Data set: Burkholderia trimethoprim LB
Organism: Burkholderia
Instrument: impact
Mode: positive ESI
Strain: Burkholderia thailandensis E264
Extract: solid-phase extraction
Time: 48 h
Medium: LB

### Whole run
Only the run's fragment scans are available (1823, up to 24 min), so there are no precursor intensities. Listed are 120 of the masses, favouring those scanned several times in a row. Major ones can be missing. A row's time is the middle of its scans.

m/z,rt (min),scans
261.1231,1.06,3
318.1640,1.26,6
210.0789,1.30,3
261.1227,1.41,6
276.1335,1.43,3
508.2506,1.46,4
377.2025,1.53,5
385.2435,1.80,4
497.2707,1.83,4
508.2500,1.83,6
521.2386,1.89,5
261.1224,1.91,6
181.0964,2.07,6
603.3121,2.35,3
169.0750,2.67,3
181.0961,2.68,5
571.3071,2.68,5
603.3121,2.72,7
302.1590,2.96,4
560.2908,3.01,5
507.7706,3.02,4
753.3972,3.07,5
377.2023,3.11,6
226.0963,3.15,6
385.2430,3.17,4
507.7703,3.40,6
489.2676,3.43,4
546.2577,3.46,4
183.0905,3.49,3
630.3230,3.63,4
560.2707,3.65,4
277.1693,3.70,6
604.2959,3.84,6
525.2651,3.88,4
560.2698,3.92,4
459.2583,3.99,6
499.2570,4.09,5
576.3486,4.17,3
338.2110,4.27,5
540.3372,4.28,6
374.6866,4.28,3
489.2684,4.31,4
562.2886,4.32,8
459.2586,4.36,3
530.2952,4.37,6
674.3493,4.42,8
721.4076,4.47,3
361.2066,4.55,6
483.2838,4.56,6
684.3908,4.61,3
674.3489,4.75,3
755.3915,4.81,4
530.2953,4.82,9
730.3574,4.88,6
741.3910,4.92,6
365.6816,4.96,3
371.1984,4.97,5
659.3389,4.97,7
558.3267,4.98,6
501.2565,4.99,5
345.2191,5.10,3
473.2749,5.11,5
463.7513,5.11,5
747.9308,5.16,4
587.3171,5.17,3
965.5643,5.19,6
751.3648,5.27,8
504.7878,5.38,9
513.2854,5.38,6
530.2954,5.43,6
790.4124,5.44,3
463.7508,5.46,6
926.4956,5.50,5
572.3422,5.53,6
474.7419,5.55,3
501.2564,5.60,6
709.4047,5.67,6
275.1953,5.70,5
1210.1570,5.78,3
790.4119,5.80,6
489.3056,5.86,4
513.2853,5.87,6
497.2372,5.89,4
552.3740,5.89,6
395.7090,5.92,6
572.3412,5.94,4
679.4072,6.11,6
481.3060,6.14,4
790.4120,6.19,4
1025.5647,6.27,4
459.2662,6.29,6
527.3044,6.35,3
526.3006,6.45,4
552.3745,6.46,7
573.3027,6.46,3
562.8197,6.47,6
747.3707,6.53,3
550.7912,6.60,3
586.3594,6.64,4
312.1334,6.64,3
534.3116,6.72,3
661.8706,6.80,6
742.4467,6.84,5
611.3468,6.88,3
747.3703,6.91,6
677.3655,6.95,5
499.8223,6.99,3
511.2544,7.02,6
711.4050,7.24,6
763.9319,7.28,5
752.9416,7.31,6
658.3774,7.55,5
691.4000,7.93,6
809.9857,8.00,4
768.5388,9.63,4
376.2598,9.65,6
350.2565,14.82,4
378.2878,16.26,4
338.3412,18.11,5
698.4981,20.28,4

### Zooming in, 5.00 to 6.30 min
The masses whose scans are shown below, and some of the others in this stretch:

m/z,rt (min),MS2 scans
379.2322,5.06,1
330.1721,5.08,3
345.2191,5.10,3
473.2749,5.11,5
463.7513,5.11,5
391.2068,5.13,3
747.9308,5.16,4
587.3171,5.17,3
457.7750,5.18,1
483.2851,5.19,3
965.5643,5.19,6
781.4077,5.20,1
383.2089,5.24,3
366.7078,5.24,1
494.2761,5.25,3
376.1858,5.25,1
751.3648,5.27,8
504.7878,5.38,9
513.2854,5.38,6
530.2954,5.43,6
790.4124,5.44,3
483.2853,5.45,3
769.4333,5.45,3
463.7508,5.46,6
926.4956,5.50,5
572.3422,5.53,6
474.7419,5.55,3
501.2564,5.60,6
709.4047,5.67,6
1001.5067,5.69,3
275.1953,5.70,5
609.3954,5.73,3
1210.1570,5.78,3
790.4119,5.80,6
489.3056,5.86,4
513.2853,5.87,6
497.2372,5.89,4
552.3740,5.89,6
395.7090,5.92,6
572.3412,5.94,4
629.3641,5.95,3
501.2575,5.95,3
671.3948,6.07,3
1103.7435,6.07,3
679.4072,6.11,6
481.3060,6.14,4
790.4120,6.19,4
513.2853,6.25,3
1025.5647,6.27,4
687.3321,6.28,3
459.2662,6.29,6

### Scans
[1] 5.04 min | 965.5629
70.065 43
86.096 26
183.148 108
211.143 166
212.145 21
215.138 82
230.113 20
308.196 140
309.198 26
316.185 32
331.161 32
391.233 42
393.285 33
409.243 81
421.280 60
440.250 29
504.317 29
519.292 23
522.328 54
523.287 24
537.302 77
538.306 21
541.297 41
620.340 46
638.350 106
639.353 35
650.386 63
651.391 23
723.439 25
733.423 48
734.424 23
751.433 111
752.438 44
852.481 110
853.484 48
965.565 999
Tentatively CCC(C)C(N)C(=O)N1CCCC1C(=O)N1CCCC1C(=O)NC(CC(C)C)C(=O)NC(C(=O)NC(CCC(N)=O)C(=O)NC(C(=O)N1CCCC1C(=O)NC(C(=O)O)C(C)C)C(C)O)C(C)O or a related isomer (C45H76N10O13, [M+H]+). Likely class: Polypeptides.
Peak formulas, by exact mass:
- 70.065 C4H8N+
- 86.096 C5H12N+
- 965.565 precursor

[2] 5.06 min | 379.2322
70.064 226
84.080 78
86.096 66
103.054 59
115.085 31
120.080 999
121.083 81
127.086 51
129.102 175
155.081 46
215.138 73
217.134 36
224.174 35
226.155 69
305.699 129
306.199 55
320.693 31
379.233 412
C19H31N4O4+; most likely C19H30N4O4 as [M+H]+. No structure assigned.
Chance of each structure for C19H30N4O4 [M+H]+:
- CC(C)C(NC(=O)C(CCCN)NC(=O)C(N)Cc1ccccc1)C(=O)O (in silico), p=13%
- not listed, p=87%
Peak formulas, by exact mass:
- 70.064 C4H8N+
- 84.080 C5H10N+
- 86.096 C5H12N+
- 103.054 C8H7+
- 127.086 C6H11N2O+
- 129.102 C6H13N2O+
- 155.081 C7H11N2O2+
- 215.138 C10H19N2O3+
- 226.155 C11H20N3O2+
- 379.233 precursor

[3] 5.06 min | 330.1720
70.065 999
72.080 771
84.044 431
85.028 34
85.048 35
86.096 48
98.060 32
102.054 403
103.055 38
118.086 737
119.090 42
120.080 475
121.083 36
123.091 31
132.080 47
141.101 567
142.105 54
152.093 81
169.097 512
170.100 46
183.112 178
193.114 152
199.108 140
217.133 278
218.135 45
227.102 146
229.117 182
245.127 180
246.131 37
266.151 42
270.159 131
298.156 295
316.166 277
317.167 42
Fragments with one fitting formula: 118.086 C5H12NO2+, 102.054 C4H8NO2+, 72.080 C4H10N+, 70.065 C4H8N+. No formula scored well. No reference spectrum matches.

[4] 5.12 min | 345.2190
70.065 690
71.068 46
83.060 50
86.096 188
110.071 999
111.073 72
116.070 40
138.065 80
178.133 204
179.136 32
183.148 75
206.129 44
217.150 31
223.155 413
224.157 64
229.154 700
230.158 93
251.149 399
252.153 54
Fragments with one fitting formula: 86.096 C5H12N+, 70.065 C4H8N+. No formula scored well. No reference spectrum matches.

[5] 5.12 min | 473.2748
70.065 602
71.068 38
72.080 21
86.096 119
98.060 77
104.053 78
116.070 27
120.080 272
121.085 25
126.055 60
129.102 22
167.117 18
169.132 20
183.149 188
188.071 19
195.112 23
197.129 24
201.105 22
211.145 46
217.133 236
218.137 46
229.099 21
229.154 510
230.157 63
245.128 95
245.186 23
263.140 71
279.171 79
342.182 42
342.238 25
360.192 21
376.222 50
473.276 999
Tentative composition C25H37N4O5+. Another ion of the same compound would help confirm this.
Peak formulas, by exact mass:
- 70.065 C4H8N+
- 86.096 C5H12N+
- 98.060 C5H8NO+
- 116.070 C5H10NO2+
- 126.055 C6H8NO2+
- 197.129 C10H17N2O2+
- 217.133 C13H17N2O+
- 245.128 C14H17N2O2+
- 342.238 C17H32N3O4+
- 376.222 C20H30N3O4+ loss of C5H7NO
- 473.276 precursor

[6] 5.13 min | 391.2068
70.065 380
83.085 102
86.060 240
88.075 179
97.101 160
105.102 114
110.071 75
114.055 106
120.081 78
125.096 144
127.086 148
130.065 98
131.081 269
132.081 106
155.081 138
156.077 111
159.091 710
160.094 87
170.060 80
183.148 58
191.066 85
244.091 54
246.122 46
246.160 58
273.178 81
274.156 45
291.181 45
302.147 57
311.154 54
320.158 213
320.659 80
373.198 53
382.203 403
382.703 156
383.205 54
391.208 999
Fragments with one fitting formula: 105.102 C4H13N2O+, 97.101 C7H13+, 88.075 C4H10NO+, 86.060 C4H8NO+, 83.085 C6H11+, 70.065 C4H8N+. No formula scored well. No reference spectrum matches.

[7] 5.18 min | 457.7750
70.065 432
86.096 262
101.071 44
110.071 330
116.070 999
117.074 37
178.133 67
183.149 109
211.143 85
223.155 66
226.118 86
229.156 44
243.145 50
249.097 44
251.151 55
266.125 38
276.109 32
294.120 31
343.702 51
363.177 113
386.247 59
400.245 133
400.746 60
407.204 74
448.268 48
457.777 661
Fragments with one fitting formula: 116.070 C5H10NO2+, 86.096 C5H12N+, 70.065 C4H8N+. No formula scored well. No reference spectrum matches.

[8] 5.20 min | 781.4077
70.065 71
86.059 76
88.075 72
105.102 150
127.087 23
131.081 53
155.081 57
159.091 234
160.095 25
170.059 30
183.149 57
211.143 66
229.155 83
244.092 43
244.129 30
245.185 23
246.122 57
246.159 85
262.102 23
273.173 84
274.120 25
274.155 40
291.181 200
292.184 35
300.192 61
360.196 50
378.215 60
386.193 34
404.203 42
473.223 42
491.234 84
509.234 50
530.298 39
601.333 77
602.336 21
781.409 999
Fragments with one fitting formula: 105.102 C4H13N2O+, 88.075 C4H10NO+, 86.059 C4H8NO+, 70.065 C4H8N+. No formula scored well. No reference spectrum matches.

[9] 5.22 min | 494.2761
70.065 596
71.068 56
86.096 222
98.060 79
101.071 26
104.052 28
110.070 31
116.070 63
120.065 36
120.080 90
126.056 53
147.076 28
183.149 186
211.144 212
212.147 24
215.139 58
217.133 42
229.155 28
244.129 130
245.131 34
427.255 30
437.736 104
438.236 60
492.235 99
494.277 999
Fragments with one fitting formula: 120.065 C4H10NO3+, 116.070 C5H10NO2+, 86.096 C5H12N+, 70.065 C4H8N+. No formula scored well. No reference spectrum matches.

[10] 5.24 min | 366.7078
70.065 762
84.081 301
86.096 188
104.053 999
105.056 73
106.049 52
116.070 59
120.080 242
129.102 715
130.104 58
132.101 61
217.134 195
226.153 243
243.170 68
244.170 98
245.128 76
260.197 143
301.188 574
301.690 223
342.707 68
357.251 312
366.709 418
Fragments with one fitting formula: 116.070 C5H10NO2+, 106.049 C3H8NO3+, 86.096 C5H12N+, 84.081 C5H10N+, 70.065 C4H8N+. No formula scored well. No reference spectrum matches.

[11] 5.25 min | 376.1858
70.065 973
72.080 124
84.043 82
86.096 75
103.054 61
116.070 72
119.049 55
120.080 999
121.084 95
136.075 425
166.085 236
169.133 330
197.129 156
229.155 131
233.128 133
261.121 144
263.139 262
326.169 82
C19H26N3O5+; most likely C19H25N3O5 as [M+H]+. No structure assigned.
Peak formulas, by exact mass:
- 70.065 C4H8N+
- 72.080 C4H10N+
- 84.043 C4H6NO+
- 86.096 C5H12N+
- 103.054 C8H7+
- 116.070 C5H10NO2+
- 119.049 C8H7O+
- 136.075 C8H10NO+
- 166.085 C9H12NO2+
- 169.133 C9H17N2O+
- 197.129 C10H17N2O2+
- 233.128 C13H17N2O2+
- 261.121 C14H17N2O3+
- 263.139 C14H19N2O3+
- 326.169 C15H24N3O5+ loss of C4H2

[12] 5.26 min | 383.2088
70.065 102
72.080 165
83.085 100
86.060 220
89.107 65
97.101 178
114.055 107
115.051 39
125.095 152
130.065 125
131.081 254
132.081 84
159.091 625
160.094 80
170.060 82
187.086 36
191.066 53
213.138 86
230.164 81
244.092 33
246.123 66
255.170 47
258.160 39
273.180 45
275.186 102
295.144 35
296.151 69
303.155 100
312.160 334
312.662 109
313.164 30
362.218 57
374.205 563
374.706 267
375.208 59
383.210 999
Fragments with one fitting formula: 97.101 C7H13+, 89.107 C4H13N2+, 86.060 C4H8NO+, 83.085 C6H11+, 72.080 C4H10N+, 70.065 C4H8N+. No formula scored well. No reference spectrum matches.

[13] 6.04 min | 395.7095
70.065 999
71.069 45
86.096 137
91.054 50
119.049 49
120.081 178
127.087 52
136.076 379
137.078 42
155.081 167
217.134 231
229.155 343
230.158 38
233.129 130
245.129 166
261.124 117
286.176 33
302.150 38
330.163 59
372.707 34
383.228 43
Fragments with one fitting formula: 86.096 C5H12N+, 70.065 C4H8N+. No formula scored well. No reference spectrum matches.

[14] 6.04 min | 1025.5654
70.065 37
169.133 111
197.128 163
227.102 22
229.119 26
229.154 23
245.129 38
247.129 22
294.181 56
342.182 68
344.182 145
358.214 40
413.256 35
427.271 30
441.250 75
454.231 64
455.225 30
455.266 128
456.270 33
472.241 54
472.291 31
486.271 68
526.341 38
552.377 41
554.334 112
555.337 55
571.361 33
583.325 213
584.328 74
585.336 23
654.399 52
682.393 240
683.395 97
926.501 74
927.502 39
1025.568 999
Tentative composition C50H77N10O13+.
Peak formulas, by exact mass:
- 70.065 C4H8N+
- 169.133 C9H17N2O+
- 197.128 C10H17N2O2+
- 1025.568 precursor

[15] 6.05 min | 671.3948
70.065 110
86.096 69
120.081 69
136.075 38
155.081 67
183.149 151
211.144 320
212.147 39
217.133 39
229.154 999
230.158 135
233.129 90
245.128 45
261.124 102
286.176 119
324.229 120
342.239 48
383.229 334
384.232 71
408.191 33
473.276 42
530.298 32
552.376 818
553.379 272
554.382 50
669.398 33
Fragments with one fitting formula: 86.096 C5H12N+, 70.065 C4H8N+. No formula scored well. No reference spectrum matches.

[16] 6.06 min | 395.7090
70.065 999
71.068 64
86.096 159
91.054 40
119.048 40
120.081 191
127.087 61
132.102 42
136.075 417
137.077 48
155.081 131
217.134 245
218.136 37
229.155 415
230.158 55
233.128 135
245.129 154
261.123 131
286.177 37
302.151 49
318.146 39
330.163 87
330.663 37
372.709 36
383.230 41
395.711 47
Fragments with one fitting formula: 86.096 C5H12N+, 70.065 C4H8N+. No formula scored well. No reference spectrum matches.

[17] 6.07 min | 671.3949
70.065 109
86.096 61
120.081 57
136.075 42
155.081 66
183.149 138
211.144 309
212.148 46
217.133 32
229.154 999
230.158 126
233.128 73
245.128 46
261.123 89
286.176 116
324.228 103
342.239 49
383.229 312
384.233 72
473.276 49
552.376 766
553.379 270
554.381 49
Fragments with one fitting formula: 86.096 C5H12N+, 70.065 C4H8N+. No formula scored well. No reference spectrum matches.

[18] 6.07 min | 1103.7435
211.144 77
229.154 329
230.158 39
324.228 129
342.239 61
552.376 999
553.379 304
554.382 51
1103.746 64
Ion formula C56H99N10O12+; adduct and structure open. Some main peaks are unassigned, so the spectrum may be mixed.

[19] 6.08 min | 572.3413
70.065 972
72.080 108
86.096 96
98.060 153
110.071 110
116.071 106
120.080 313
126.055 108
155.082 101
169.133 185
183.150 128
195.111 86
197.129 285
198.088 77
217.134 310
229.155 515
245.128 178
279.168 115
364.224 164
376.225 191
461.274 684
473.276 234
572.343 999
Tentatively CC(C)CC(NC(=O)C(Cc1ccccc1)NC(=O)C1CCCN1C(=O)C1CCCN1C(=O)C(N)C(C)C)C(=O)O or a related isomer (C30H45N5O6, [M+H]+).
Chance of each structure for C30H45N5O6 [M+H]+:
- CC(C)CC(NC(=O)C(Cc1ccccc1)NC(=O)C1CCCN1C(=O)C1CCCN1C(=O)C(N)C(C)C)C(=O)O, p=7%
- CC(C)CC(NC(=O)C1CCCN1C(=O)C(Cc1ccccc1)NC(=O)C1CCCN1C(=O)C(N)C(C)C)C(=O)O (in silico), p=3%
- not listed, p=90%
Peak formulas, by exact mass:
- 70.065 C4H8N+
- 72.080 C4H10N+
- 86.096 C5H12N+
- 98.060 C5H8NO+
- 110.071 C5H8N3+
- 116.071 C5H10NO2+
- 126.055 C6H8NO2+
- 155.082 C7H11N2O2+
- 169.133 C9H17N2O+
- 195.111 C10H15N2O2+
- 197.129 C10H17N2O2+
- 198.088 C8H12N3O3+
- 217.134 C13H17N2O+
- 245.128 C14H17N2O2+
- 473.276 C25H37N4O5+ loss of C5H9NO
- 572.343 precursor

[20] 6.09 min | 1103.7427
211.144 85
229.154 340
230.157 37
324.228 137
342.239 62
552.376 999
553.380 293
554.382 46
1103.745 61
Ion formula C56H99N10O12+; adduct and structure open. Some main peaks are unassigned, so the spectrum may be mixed.

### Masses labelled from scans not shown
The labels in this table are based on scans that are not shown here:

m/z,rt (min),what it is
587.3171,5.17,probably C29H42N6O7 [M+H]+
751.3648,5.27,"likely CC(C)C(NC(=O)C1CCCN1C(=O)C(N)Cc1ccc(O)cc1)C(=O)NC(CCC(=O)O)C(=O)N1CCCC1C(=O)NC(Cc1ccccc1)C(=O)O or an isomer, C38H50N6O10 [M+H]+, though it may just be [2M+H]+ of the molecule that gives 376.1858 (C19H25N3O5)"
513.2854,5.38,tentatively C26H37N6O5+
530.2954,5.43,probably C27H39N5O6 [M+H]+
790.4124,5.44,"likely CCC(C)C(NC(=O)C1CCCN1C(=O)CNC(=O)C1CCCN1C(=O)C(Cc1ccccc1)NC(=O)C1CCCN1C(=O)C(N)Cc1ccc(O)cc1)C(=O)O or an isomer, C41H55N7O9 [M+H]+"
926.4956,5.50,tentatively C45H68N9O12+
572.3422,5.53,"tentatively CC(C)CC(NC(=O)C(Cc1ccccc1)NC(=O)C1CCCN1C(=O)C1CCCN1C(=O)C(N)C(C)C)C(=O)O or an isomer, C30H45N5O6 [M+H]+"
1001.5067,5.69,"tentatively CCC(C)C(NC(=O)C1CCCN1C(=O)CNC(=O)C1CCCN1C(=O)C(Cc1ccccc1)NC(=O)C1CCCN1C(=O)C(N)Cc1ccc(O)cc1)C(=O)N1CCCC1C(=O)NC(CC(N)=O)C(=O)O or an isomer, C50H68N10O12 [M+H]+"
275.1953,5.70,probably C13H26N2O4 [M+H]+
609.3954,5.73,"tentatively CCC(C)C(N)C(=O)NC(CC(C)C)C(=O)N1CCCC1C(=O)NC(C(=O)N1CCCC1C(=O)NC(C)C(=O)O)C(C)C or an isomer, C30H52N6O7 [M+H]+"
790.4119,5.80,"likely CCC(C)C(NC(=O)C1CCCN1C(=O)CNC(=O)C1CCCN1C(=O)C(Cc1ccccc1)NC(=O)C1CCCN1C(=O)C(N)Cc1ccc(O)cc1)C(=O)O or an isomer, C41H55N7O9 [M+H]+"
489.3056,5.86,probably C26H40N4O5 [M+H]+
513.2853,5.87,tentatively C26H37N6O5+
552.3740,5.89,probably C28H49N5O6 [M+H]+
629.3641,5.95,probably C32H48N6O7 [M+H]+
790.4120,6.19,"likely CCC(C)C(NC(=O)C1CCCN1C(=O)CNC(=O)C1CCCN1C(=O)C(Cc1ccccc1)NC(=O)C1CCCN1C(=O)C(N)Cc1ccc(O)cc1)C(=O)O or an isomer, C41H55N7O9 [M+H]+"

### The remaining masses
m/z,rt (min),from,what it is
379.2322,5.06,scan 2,probably C19H30N4O4 [M+H]+
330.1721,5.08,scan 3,unassigned
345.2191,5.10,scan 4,unassigned
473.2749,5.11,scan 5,tentatively C25H37N4O5+
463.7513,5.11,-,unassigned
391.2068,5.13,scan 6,unassigned
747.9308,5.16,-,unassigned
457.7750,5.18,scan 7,unassigned
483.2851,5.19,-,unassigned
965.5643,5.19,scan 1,"tentatively CCC(C)C(N)C(=O)N1CCCC1C(=O)N1CCCC1C(=O)NC(CC(C)C)C(=O)NC(C(=O)NC(CCC(N)=O)C(=O)NC(C(=O)N1CCCC1C(=O)NC(C(=O)O)C(C)C)C(C)O)C(C)O or an isomer, C45H76N10O13 [M+H]+"
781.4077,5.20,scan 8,unassigned
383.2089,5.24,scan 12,unassigned
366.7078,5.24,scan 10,unassigned
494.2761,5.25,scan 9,unassigned
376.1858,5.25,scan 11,probably C19H25N3O5 [M+H]+
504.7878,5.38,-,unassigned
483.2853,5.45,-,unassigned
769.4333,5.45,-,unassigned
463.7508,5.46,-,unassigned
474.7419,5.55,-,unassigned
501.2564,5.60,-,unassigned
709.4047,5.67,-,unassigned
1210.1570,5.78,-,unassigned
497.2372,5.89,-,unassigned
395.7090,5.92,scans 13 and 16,unassigned
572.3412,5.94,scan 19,"tentatively CC(C)CC(NC(=O)C(Cc1ccccc1)NC(=O)C1CCCN1C(=O)C1CCCN1C(=O)C(N)C(C)C)C(=O)O or an isomer, C30H45N5O6 [M+H]+"
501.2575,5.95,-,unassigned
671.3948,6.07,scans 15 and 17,unassigned
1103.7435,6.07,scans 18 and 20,probably C56H99N10O12+ (the spectrum may be mixed)
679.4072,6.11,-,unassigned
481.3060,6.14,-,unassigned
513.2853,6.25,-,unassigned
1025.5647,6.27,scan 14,tentatively C50H77N10O13+
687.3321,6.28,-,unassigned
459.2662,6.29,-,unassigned